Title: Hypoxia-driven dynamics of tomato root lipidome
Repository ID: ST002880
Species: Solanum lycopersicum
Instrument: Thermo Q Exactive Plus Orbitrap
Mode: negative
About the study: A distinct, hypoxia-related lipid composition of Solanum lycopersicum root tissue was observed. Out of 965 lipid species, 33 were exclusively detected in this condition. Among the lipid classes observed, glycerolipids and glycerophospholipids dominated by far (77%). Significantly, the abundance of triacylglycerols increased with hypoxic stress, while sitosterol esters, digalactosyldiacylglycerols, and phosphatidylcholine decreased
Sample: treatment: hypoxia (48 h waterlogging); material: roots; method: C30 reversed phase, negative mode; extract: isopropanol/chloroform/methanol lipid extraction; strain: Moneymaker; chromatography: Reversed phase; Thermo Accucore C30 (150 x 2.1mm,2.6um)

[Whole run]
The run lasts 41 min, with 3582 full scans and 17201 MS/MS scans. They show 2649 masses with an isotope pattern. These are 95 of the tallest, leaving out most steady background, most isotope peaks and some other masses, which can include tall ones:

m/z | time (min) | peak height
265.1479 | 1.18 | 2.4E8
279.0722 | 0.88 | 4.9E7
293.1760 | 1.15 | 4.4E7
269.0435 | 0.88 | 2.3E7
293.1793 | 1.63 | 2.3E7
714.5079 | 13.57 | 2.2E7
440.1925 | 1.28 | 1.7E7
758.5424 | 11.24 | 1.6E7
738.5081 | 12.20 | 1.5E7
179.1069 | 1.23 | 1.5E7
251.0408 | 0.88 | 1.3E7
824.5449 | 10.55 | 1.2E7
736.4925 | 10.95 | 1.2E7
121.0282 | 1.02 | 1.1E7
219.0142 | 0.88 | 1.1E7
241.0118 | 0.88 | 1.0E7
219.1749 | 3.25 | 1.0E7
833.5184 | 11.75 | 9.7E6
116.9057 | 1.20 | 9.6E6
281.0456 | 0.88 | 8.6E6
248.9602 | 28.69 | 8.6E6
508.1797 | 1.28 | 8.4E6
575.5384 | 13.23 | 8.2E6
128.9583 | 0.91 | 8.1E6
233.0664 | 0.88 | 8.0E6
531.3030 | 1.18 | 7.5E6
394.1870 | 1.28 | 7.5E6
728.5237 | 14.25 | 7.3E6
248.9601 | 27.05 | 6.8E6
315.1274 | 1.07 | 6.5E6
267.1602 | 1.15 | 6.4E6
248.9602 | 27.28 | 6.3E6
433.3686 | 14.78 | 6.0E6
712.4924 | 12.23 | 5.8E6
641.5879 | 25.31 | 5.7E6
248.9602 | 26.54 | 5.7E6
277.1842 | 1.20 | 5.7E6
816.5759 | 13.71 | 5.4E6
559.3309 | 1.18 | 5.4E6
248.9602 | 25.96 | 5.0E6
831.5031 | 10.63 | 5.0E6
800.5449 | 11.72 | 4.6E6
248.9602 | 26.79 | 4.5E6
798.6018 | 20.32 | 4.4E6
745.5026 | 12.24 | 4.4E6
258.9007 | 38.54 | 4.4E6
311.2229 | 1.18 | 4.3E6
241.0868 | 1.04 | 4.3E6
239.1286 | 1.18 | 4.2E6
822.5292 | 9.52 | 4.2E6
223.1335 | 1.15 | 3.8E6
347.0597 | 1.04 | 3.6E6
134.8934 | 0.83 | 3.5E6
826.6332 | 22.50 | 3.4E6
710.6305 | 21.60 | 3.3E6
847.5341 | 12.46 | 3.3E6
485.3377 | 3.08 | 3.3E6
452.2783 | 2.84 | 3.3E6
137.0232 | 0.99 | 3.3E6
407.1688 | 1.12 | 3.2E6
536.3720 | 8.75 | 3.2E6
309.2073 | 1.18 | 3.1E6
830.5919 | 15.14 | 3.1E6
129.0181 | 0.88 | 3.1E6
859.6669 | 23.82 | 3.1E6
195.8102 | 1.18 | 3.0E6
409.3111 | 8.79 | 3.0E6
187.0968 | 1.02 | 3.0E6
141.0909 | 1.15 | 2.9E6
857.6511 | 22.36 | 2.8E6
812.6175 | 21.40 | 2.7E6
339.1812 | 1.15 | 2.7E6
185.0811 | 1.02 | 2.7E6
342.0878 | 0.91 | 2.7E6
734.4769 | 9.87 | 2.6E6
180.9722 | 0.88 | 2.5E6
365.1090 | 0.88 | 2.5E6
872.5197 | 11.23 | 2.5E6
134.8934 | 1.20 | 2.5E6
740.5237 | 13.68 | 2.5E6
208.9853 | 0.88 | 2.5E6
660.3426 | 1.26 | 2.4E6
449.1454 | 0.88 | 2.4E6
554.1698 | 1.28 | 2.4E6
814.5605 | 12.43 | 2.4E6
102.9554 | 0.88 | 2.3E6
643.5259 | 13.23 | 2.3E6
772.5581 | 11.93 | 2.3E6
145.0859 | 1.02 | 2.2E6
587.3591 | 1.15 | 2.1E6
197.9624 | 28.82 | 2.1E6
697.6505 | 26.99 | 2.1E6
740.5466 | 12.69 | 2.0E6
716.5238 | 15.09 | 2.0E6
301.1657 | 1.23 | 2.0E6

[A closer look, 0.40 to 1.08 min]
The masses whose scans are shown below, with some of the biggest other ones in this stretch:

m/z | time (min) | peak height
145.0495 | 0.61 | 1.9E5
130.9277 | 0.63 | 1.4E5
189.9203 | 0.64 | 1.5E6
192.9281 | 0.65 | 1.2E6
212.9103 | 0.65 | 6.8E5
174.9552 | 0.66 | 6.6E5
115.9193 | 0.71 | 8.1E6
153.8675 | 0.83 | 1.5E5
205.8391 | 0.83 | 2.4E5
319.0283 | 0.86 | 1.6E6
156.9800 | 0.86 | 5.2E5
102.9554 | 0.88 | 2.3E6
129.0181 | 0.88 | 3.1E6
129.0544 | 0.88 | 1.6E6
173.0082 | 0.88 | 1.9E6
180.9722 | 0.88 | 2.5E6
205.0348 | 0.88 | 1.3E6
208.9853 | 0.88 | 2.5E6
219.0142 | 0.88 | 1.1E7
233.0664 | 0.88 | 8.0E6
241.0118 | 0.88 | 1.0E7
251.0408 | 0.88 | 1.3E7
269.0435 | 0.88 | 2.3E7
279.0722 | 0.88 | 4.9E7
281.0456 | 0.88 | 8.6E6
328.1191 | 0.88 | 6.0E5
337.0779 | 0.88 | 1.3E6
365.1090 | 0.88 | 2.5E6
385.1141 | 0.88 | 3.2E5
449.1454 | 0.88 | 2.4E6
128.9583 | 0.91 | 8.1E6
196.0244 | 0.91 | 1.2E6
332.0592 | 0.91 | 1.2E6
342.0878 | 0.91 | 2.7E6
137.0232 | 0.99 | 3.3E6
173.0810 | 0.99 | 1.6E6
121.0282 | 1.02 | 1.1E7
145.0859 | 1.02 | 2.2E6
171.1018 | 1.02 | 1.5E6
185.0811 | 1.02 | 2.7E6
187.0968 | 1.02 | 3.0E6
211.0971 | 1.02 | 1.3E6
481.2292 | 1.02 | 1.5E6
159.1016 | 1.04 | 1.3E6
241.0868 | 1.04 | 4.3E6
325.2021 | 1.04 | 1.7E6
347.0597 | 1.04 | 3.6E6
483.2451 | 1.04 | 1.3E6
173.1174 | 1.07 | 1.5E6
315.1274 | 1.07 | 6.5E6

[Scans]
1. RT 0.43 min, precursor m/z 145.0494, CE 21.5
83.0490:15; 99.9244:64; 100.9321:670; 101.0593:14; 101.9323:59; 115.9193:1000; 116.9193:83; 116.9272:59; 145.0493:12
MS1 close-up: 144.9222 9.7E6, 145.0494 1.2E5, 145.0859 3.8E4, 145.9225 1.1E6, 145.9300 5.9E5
Reads as inorganic or metal-containing ion. The spectrum may be mixed.

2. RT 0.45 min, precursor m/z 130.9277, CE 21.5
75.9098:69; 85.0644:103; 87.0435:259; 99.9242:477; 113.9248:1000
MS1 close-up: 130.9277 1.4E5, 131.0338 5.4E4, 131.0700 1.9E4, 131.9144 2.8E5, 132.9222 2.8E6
Reads as inorganic or metal-containing ion.

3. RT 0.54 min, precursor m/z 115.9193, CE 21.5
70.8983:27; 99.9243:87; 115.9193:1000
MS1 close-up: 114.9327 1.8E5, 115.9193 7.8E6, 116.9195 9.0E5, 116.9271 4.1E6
Reads as inorganic or metal-containing ion. A better scan would help confirm this.

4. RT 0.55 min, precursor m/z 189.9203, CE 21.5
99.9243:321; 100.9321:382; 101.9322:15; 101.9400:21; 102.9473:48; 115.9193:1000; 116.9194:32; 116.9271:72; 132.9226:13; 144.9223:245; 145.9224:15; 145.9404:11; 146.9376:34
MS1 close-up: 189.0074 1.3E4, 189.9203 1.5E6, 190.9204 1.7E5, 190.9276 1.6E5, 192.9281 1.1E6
Reads as inorganic or metal-containing ion.

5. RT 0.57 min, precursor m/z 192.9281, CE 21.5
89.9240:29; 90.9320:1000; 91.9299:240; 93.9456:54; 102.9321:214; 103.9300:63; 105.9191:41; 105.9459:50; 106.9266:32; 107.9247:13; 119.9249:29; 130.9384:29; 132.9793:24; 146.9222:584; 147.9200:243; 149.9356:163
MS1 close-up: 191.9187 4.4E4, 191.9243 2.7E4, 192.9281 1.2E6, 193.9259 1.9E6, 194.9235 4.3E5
Reads as inorganic or metal-containing ion.

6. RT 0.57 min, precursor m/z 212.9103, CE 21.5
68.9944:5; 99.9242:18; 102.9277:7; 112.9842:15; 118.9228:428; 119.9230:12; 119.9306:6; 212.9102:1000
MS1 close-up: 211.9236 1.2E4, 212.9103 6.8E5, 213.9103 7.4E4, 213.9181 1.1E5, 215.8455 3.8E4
Reads as inorganic or metal-containing ion.

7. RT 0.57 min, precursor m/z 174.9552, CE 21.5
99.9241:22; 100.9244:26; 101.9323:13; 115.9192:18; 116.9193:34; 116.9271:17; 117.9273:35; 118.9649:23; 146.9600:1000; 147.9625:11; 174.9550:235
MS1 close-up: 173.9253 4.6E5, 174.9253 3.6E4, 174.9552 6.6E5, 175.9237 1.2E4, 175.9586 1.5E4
Reads as inorganic or metal-containing ion.

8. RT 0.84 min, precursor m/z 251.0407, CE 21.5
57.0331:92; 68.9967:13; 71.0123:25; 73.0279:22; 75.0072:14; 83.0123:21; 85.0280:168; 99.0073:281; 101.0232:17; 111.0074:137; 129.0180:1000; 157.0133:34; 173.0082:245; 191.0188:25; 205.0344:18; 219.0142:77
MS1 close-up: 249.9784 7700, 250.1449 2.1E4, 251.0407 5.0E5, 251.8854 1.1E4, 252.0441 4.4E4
Composition C8H11O9-; not identified further.

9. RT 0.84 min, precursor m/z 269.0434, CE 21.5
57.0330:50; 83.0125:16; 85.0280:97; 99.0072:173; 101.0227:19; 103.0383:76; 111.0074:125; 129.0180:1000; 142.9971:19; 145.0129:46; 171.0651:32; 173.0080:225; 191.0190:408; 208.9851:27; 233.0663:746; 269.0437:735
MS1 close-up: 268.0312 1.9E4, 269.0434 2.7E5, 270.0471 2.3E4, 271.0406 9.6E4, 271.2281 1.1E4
Best ion formula, uncertain: C9H14ClO7-.

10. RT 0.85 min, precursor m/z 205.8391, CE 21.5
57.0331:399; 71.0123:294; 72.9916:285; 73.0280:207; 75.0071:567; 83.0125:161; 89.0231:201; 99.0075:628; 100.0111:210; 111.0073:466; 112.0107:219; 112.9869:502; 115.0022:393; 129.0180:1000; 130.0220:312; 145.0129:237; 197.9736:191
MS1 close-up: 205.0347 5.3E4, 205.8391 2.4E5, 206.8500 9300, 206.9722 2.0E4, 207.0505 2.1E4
Reads as inorganic or metal-containing ion. A better scan would help confirm this.

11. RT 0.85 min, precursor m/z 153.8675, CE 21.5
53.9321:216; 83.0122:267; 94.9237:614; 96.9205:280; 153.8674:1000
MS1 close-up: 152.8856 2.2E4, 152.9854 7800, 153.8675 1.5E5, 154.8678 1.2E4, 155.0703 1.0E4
Reads as inorganic or metal-containing ion.

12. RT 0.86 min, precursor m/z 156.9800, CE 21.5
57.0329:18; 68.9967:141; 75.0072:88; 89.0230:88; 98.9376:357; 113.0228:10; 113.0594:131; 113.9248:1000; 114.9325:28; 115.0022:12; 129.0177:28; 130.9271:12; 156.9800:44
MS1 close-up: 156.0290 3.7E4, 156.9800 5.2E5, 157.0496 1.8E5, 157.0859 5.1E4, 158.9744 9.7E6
Reads as inorganic or metal-containing ion.

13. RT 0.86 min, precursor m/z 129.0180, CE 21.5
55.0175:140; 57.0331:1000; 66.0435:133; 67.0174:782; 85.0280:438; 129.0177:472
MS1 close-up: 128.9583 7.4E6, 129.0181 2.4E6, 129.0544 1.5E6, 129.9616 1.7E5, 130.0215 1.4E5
Mass differences fit CO2 to 85.0280. The spectrum may be mixed.

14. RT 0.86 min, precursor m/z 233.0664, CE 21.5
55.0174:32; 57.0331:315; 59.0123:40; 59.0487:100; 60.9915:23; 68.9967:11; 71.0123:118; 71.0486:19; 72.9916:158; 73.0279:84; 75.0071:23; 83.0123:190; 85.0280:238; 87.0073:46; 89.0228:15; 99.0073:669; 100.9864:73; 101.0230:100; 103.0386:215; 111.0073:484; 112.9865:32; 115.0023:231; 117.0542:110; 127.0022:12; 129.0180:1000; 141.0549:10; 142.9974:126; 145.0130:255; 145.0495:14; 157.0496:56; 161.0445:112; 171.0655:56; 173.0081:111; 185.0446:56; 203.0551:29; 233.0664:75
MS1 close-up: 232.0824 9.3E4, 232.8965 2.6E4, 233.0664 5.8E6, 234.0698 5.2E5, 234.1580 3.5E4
Appears at about the same time as scan 9, and together they fit one molecule, C9H14O7, as [M+Cl]- there and [M-H]- here. That would make the ion C9H13O7-.

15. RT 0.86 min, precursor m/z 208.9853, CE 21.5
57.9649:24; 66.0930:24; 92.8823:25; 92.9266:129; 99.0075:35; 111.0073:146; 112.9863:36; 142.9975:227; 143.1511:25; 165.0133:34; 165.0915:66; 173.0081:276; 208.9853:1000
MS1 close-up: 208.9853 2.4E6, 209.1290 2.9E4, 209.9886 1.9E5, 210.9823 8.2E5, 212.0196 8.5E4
Mass differences fit HCl to 173.0081, H3PO4 to 111.0073.

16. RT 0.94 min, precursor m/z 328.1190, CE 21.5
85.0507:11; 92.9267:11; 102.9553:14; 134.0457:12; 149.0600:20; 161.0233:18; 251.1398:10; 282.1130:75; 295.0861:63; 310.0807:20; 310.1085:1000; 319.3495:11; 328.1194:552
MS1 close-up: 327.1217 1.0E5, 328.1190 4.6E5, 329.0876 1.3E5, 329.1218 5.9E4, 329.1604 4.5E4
Composition C18H18NO5-; not identified further.
Annotated peaks:
- 328.1194 precursor
- 310.1085 C18H16NO4- (H2O lost)
- 282.1130 C17H16NO3- (CH2O2 lost)

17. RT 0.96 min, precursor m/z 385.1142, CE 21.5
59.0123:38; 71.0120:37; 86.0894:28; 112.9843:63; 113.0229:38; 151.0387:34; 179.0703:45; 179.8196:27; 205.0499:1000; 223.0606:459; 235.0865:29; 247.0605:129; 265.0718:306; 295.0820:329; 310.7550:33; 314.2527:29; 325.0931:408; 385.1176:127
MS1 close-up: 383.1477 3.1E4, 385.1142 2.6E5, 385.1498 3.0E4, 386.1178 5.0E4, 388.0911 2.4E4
Composition C17H21O10-; not identified further.
Annotated peaks:
- 385.1176 precursor
- 325.0931 C15H17O8- (C2H4O2 lost)
- 295.0820 C14H15O7- (C3H6O3 lost)
- 265.0718 C13H13O6-
- 247.0605 C13H11O5-
- 223.0606 C11H11O5-
- 205.0499 C11H9O4-
- 179.0703 C10H11O3-

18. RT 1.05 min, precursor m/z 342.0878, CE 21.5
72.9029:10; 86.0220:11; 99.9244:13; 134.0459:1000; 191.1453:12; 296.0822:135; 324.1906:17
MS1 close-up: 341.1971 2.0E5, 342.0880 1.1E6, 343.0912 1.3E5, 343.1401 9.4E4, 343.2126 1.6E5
Composition C12H16N5O5S-; not identified further. Likely class: 5'-deoxyribonucleosides.
Annotated peaks:
- 296.0822 C11H14N5O3S- (CH2O2 lost)
- 134.0459 C4H8NO4-

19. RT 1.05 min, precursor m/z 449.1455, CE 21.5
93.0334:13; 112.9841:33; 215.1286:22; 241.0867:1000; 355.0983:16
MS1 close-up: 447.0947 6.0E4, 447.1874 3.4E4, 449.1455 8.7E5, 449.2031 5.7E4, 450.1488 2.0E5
Best ion formula, uncertain: C22H25O10-.
Annotated peaks:
- 241.0867 C15H13O3-

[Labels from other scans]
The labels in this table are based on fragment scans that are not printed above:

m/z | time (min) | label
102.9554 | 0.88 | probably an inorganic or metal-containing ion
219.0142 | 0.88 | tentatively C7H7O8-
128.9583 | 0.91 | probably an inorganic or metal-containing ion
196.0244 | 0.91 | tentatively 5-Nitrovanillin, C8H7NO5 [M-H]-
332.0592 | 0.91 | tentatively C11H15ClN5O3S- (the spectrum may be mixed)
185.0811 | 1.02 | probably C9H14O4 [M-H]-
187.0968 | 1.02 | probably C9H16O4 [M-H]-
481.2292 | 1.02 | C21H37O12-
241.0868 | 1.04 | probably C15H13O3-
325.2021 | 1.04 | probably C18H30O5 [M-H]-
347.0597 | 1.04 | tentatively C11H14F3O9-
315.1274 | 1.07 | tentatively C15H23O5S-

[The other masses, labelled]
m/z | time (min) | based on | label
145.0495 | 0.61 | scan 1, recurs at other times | probably an inorganic or metal-containing ion (perhaps background, or a peak's tail)
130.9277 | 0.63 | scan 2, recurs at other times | probably an inorganic or metal-containing ion (perhaps background, or a peak's tail)
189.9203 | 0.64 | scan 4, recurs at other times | probably an inorganic or metal-containing ion (perhaps background, or a peak's tail)
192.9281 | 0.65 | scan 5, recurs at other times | probably an inorganic or metal-containing ion (perhaps background, or a peak's tail)
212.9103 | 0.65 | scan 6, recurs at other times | probably an inorganic or metal-containing ion (perhaps background, or a peak's tail)
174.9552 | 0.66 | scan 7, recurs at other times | probably an inorganic or metal-containing ion (perhaps background, or a peak's tail)
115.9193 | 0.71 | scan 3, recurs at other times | probably an inorganic or metal-containing ion (perhaps background, or a peak's tail)
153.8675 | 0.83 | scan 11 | probably an inorganic or metal-containing ion
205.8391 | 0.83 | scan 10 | probably an inorganic or metal-containing ion
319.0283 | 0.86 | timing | probably [M+HCOO+HCOONa]- of the molecule that gives 251.0408 (C7H10O7)
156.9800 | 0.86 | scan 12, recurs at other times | probably an inorganic or metal-containing ion (perhaps background, or a peak's tail)
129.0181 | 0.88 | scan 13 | not assigned
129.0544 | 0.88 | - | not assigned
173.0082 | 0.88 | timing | probably an in-source fragment of the molecule that gives 233.0664 (C9H14O7)
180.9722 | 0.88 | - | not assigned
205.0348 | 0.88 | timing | probably [M-H]- of the molecule that gives 251.0408 (C7H10O7)
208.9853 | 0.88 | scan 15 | not assigned
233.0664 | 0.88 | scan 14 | probably C9H14O7 [M-H]-
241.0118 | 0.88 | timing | probably [M+Cl]- of the molecule that gives 251.0408 (C7H10O7)
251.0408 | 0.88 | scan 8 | probably C8H11O9-, which with 205.0348, 241.0118 and 319.0283 fits [M+HCOO]- of C7H10O7
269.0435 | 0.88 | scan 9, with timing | probably [M+Cl]- of the molecule that gives 233.0664 (C9H14O7)
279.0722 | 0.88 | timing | probably [M+HCOO]- of the molecule that gives 233.0664 (C9H14O7)
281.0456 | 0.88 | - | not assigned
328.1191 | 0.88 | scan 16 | C18H18NO5-
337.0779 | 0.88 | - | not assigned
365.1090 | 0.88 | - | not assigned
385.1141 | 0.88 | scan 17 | C17H21O10-
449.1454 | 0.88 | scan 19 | tentatively C22H25O10-
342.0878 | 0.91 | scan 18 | C12H16N5O5S-
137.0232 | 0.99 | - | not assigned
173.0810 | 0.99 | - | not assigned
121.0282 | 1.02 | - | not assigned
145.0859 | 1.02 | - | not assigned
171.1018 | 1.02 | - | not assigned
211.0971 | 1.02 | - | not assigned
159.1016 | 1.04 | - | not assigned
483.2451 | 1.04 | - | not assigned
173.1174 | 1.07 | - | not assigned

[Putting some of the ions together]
- At 0.88 min, 4 masses probably come from one molecule, C9H14O7: 233.0664 [M-H]-, 279.0722 [M+HCOO]-, 269.0435 [M+Cl]- and 173.0082 fragment.
- At 0.88 min, 4 masses probably come from one molecule, C7H10O7: 251.0408 [M+HCOO]-, 205.0348 [M-H]-, 241.0118 [M+Cl]- and 319.0283 [M+HCOO+HCOONa]-.